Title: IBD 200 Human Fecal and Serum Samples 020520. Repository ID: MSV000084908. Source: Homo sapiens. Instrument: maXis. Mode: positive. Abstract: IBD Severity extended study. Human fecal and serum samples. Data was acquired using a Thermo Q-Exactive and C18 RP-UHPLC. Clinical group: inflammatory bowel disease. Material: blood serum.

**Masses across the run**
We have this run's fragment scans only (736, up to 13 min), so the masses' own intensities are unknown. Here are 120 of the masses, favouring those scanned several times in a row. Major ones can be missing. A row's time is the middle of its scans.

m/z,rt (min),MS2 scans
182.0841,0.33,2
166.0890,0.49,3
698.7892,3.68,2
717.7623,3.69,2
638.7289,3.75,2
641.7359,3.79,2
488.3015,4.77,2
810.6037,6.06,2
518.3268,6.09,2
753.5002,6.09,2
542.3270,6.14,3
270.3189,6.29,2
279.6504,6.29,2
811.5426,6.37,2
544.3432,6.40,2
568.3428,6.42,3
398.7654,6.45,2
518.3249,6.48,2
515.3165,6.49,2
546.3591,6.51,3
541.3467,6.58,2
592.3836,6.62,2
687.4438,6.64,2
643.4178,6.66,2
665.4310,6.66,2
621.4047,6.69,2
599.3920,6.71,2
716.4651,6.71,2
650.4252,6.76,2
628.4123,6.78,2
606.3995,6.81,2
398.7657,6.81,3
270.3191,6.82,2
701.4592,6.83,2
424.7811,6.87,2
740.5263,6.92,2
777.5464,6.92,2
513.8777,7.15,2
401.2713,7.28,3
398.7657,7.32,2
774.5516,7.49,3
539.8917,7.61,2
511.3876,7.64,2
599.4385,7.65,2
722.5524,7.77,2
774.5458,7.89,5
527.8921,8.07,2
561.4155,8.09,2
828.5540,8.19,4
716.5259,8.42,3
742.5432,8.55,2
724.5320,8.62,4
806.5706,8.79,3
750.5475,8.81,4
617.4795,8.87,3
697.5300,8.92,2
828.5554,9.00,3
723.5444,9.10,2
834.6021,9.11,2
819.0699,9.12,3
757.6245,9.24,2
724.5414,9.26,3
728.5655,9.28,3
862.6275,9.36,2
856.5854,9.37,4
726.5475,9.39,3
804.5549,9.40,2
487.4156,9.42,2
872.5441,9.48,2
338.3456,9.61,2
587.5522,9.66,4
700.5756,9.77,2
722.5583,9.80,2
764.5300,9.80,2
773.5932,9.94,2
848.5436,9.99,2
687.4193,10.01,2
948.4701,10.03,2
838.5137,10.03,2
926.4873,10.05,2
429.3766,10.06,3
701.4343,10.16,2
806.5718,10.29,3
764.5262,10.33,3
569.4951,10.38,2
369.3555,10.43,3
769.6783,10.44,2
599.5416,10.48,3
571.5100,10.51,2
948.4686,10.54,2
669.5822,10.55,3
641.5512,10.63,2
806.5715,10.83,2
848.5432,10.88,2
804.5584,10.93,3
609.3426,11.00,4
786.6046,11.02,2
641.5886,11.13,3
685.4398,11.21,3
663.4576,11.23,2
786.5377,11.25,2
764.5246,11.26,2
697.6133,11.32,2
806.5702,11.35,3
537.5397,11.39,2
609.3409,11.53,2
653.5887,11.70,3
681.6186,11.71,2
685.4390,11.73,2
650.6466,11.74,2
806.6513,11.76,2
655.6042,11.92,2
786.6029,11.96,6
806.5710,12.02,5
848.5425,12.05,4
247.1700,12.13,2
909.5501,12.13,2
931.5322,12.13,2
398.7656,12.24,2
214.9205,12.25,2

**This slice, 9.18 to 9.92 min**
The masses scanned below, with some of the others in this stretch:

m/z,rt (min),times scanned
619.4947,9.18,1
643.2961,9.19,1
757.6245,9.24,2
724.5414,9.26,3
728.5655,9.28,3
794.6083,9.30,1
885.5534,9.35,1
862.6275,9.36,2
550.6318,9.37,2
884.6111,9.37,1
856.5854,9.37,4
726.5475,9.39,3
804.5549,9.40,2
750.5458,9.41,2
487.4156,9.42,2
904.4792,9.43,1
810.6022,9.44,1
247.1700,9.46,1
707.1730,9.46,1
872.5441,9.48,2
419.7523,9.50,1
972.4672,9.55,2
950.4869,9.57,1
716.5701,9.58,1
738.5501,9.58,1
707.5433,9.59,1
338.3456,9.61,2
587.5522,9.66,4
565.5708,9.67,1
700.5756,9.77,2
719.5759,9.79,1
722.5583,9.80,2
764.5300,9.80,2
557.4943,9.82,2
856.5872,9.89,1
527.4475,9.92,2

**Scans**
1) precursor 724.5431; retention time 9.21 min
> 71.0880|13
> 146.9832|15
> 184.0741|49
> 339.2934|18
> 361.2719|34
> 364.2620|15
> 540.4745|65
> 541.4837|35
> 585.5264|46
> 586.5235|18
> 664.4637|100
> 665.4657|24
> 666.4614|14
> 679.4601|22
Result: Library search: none. No confident formula.

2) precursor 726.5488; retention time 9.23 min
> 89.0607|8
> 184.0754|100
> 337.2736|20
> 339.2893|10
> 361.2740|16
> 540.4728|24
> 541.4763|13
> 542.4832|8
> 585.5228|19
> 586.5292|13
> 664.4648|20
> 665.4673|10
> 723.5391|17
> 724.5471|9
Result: Ion formula probably C41H77NO7P+. Confidence 0.89. Likely class: Glycerophospholipids.
Peak formulas, by exact mass: 184.0754 = C12H10NO+; 337.2736 = C21H37O3+; 339.2893 = C21H39O3+; 361.2740 = C23H37O3+; 585.5228 = C39H69O3+; 586.5292 = C35H73NO3P+

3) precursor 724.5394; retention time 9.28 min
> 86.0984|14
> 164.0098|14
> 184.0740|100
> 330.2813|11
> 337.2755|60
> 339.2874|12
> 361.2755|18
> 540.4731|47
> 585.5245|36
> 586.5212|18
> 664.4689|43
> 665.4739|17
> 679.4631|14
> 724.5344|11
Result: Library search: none. No confident formula.

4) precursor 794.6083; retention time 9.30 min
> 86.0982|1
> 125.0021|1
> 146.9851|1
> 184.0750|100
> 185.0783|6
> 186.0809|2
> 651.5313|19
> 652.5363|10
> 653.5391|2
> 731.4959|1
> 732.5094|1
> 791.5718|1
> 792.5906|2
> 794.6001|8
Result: A weak lead: PC O-38:5, C46H84NO7P, [M+H]+. A better scan would help confirm this. Confidence 0.64.
Peak formulas, by exact mass: 184.0750 = C12H10NO+; 794.6001 = precursor

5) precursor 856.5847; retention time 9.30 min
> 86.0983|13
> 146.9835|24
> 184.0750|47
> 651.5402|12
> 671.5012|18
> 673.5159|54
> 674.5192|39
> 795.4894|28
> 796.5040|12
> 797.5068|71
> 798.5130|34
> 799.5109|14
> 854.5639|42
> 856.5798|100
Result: C48H84NNaO8P+; most likely C48H84NO8P as [M+Na]+. No structure assigned. Confidence 0.88. Likely class: Glycerophospholipids.
Peak formulas, by exact mass: 146.9835 = C4H4O4P+; 184.0750 = C12H10NO+; 797.5068 = C45H75NaO8P+ loss of C3H9N; 856.5798 = precursor

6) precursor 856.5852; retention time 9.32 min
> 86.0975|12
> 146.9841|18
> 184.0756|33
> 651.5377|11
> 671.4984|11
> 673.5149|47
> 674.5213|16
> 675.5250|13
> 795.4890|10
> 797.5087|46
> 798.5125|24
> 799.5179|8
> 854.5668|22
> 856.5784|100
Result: C48H84NNaO8P+; most likely C48H84NO8P as [M+Na]+. No structure assigned. Confidence 0.89. Likely class: Glycerophospholipids.
Peak formulas, by exact mass: 146.9841 = C4H4O4P+; 184.0756 = C12H10NO+; 797.5087 = C45H75NaO8P+ loss of C3H9N; 798.5125 = C45H76NaO8P+•; 856.5784 = precursor

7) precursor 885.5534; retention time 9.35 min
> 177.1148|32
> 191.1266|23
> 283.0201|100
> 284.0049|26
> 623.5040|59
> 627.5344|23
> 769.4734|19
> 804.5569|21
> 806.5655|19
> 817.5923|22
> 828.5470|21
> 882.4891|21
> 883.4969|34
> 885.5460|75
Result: Likely the lipid PI 36:2 (C45H83O13P, [M+Na]+). Confidence 0.76.
Peak formulas, by exact mass: 191.1266 = C9H19O4+; 284.0049 = C9H10NaO7P+•; 885.5460 = precursor

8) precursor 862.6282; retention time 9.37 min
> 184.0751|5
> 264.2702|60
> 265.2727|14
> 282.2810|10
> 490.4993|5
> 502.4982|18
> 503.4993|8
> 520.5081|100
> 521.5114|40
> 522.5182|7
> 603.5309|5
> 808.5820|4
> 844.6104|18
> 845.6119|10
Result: Hex2Cer 18:1;O2/16:0, C46H87NO13, [M+H]+ (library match). Class: dihexosylceramide.
Peak formulas, by exact mass: 490.4993 = C33H64NO+; 502.4982 = C34H64NO+; 520.5081 = C34H66NO2+

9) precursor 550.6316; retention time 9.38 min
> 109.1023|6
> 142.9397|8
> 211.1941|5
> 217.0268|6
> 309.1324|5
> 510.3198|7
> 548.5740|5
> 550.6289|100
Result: Ion formula probably C38H80N+.

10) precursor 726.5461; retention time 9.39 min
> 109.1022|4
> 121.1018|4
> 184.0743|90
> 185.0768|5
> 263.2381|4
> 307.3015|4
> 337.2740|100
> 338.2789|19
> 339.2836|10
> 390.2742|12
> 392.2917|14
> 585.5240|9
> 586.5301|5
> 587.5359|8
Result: Composition C41H77NO7P+; not identified further. Confidence 0.98. Likely class: Glycerophospholipids.
Peak formulas, by exact mass: 121.1018 = C9H13+; 184.0743 = C5H15NO4P+; 263.2381 = C18H31O+; 337.2740 = C21H37O3+; 390.2742 = C20H41NO4P+; 392.2917 = C20H43NO4P+; 585.5240 = C39H69O3+; 586.5301 = C35H73NO3P+; 587.5359 = C39H71O3+

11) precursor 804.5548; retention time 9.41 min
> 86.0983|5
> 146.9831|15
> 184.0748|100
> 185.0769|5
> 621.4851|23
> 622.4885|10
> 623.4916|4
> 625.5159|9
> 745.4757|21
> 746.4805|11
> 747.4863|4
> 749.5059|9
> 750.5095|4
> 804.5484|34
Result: Composition C44H80NNaO8P+; not identified further. Confidence 0.98. Likely class: Glycerophospholipids.
Peak formulas, by exact mass: 146.9831 = C4H4O4P+; 184.0748 = C12H10NO+; 745.4757 = C41H71NaO8P+ loss of C3H9N; 746.4805 = C41H72NaO8P+•; 749.5059 = C41H75NaO8P+ loss of C3H5N; 804.5484 = precursor

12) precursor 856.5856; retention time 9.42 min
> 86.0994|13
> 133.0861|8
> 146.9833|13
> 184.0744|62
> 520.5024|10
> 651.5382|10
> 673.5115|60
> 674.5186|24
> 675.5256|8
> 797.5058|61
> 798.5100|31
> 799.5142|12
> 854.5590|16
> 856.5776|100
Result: Composition C48H84NNaO8P+; not identified further. Confidence 0.97. Likely class: Glycerophospholipids.
Peak formulas, by exact mass: 146.9833 = C4H4O4P+; 797.5058 = C45H75NaO8P+ loss of C3H9N; 856.5776 = precursor

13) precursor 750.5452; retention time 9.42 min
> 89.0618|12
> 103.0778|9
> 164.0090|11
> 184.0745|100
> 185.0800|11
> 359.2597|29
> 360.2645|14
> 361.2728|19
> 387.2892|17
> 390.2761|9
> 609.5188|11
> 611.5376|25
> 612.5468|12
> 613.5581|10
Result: Composition C43H77NO7P+; not identified further. Confidence 1.00. Likely class: Glycerophospholipids.
Peak formulas, by exact mass: 361.2728 = C23H37O3+; 387.2892 = C25H39O3+; 390.2761 = C20H41NO4P+; 611.5376 = C41H71O3+; 613.5581 = C41H73O3+

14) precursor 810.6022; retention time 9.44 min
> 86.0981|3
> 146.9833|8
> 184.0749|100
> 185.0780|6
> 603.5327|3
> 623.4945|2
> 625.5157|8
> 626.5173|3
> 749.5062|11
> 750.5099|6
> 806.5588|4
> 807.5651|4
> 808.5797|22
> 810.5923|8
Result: C46H85NO8P+; most likely C46H84NO8P as [M+H]+. No structure assigned. Confidence 0.94. Likely class: Glycerophospholipids.
Peak formulas, by exact mass: 146.9833 = C4H4O4P+; 184.0749 = C12H10NO+; 810.5923 = precursor

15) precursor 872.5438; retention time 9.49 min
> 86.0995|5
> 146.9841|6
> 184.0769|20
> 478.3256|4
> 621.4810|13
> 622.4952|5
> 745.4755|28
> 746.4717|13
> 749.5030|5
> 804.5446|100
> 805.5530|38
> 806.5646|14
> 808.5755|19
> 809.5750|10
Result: Ion formula probably C47H80NNaO10P+. This ion alone may not settle the call.

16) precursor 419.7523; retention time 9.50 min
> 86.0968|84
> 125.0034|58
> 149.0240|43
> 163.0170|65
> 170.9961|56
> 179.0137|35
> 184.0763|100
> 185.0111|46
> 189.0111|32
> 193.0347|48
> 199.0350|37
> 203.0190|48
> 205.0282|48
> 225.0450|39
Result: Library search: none. No confident formula. Small ions: 86.0968 C5H12N+.

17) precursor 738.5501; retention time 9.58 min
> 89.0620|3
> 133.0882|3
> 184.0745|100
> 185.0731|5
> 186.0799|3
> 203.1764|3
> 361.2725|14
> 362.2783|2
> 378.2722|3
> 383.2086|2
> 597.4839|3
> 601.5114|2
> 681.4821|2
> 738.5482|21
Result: [M+H]+ of PC O-34:5, C42H76NO7P (rule-based lipid annotation).
Peak formulas, by exact mass: 361.2725 = C23H37O3+; 738.5482 = precursor

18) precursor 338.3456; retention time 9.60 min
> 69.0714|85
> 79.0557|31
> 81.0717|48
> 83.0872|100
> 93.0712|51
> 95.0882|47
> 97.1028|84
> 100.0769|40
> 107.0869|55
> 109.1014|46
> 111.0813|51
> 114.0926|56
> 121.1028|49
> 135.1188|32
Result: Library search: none. No confident formula. Small ions: 111.0813 C7H11O+, 109.1014 C8H13+.

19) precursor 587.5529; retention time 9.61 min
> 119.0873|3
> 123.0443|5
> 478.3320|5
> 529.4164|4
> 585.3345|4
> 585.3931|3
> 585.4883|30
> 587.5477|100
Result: Ion formula probably C36H72N2NaO2+. This ion alone may not settle the call.

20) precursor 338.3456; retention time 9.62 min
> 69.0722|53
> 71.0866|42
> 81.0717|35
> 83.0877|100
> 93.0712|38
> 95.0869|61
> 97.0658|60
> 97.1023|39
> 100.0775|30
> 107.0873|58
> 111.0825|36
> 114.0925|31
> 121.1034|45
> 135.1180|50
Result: C22H44NO+; most likely C22H43NO as [M+H]+. No structure assigned. Some main peaks are unassigned, so the spectrum may be mixed.

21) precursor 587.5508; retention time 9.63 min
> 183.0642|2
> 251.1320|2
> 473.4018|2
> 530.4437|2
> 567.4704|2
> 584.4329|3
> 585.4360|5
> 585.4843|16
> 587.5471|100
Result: Ion formula probably C36H72N2NaO2+. This ion alone may not settle the call.

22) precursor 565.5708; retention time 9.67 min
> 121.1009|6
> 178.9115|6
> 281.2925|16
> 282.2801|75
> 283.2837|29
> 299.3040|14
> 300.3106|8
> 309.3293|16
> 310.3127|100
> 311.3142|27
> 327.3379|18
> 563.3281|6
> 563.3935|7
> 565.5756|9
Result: Ion formula probably C36H73N2O2+. This spectrum alone may not be enough to confirm it.

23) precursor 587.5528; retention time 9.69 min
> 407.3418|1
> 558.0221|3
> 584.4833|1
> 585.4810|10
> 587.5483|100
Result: Composition C36H72N2NaO2+; not identified further. This ion alone may not settle the call.

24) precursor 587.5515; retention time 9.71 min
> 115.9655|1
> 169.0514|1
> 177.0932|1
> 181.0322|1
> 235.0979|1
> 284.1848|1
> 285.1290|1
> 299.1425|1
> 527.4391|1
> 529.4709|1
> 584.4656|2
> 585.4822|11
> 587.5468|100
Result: Composition C36H72N2NaO2+; not identified further. This ion alone may not settle the call.

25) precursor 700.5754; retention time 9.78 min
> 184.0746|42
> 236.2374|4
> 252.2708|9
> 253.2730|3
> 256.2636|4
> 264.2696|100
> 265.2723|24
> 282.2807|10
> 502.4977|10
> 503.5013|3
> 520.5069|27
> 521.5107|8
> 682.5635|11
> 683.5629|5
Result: HexCer 18:1;O2/16:0, C40H77NO8, [M+H]+; hexosylceramide by its class-specific fragments.
Peak formulas, by exact mass: 236.2374 = C16H30N+; 256.2636 = C16H34NO+; 264.2696 = C18H34N+; 282.2807 = C18H36NO+; 502.4977 = C34H64NO+; 520.5069 = C34H66NO2+; 682.5635 = C40H76NO7+ loss of H2O

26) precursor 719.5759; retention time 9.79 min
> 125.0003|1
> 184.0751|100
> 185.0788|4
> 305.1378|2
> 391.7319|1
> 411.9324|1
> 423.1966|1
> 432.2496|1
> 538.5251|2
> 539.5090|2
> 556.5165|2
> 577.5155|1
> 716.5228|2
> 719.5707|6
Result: C39H80N2O7P+; most likely C39H79N2O7P as [M+H]+. No structure assigned. Confidence 0.90.
Peak formulas, by exact mass: 184.0751 = C12H10NO+; 719.5707 = precursor

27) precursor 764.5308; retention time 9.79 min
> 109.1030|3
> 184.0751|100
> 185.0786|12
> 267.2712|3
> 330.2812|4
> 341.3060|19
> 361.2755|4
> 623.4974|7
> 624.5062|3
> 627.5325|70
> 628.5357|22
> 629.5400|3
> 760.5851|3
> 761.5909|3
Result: Ion formula probably C43H75NO8P+. Confidence 0.81. Likely class: Glycerophospholipids.
Peak formulas, by exact mass: 184.0751 = C12H10NO+; 341.3060 = C21H41O3+; 627.5325 = C41H71O4+

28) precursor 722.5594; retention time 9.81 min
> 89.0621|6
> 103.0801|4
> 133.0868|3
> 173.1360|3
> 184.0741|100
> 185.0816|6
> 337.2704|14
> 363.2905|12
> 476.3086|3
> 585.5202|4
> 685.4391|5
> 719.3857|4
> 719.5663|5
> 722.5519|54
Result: Elutes with scan 25, and the two masses fit one molecule, C40H77NO8, as [M+H]+ there and [M+Na]+ here. Going by this scan only: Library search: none. Formula candidates: C40H77NNaO8+, score 0.11.

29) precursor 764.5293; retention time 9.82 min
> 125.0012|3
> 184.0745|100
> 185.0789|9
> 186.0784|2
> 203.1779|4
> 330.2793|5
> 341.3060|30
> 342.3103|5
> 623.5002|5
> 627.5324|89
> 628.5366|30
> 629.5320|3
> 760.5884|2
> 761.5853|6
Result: Composition C43H75NO8P+; not identified further. Confidence 0.98. Likely class: Glycerophospholipids.
Peak formulas, by exact mass: 330.2793 = C22H36NO+; 341.3060 = C21H41O3+; 627.5324 = C41H71O4+

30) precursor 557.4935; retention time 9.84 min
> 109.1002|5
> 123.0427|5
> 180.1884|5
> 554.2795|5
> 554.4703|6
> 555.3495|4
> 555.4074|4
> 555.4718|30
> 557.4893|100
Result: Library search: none. Formula candidates: C32H65N2O5+, score 0.15.

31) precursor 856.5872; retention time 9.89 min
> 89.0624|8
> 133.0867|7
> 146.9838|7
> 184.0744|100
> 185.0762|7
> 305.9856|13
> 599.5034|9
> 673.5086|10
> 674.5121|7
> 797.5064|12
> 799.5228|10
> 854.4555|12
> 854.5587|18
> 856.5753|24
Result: C50H83NO8P+; most likely C50H82NO8P as [M+H]+. No structure assigned. Confidence 0.91. Likely class: Glycerophospholipids.
Peak formulas, by exact mass: 146.9838 = C4H4O4P+; 599.5034 = C39H67O4+; 797.5064 = C47H74O8P+ loss of C3H9N; 799.5228 = C47H76O8P+ loss of C3H7N; 856.5753 = precursor

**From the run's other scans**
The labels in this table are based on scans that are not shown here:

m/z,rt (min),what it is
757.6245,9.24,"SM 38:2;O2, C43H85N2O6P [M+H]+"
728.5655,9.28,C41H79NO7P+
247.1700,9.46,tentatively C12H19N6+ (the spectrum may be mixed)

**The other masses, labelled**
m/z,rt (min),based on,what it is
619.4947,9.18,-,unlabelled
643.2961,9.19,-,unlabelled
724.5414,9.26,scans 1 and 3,unlabelled
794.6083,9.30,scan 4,"tentatively PC O-38:5, C46H84NO7P [M+H]+"
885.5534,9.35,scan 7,"likely PI 36:2, C45H83O13P [M+Na]+"
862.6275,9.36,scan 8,"putatively Hex2Cer 18:1;O2/16:0, C46H87NO13 [M+H]+"
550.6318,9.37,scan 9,tentatively C38H80N+
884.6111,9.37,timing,probably [M+Na]+ of the molecule that gives 862.6275 (putatively Hex2Cer 18:1;O2/16:0)
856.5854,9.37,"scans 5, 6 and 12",probably C48H84NO8P [M+Na]+
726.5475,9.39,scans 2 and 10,tentatively C41H77NO7P+
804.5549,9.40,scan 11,C44H80NNaO8P+
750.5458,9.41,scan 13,C43H77NO7P+
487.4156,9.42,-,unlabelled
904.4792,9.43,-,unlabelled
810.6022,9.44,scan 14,probably C46H84NO8P [M+H]+
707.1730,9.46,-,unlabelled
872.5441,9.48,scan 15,tentatively C47H80NNaO10P+
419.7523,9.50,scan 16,unlabelled
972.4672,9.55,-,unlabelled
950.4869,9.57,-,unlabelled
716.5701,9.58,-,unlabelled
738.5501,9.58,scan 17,"PC O-34:5, C42H76NO7P [M+H]+"
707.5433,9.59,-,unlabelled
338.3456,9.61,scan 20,probably C22H43NO [M+H]+ (the spectrum may be mixed)
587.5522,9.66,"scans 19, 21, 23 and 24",tentatively C36H72N2NaO2+
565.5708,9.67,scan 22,tentatively C36H73N2O2+
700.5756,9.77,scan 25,"HexCer 18:1;O2/16:0, C40H77NO8 [M+H]+"
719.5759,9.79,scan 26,probably C39H79N2O7P [M+H]+
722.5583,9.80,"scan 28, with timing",probably [M+Na]+ of the molecule that gives 700.5756 (HexCer 18:1;O2/16:0)
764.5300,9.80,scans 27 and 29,tentatively C43H75NO8P+
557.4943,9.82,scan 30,unlabelled
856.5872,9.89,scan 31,probably C50H82NO8P [M+H]+
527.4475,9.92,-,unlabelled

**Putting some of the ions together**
- At 9.36 min, 2 masses probably come from one molecule, putatively Hex2Cer 18:1;O2/16:0 (C46H87NO13): 862.6275 [M+H]+ and 884.6111 [M+Na]+.
- At 9.77 min, 2 masses probably come from one molecule, HexCer 18:1;O2/16:0 (C40H77NO8): 700.5756 [M+H]+ and 722.5583 [M+Na]+.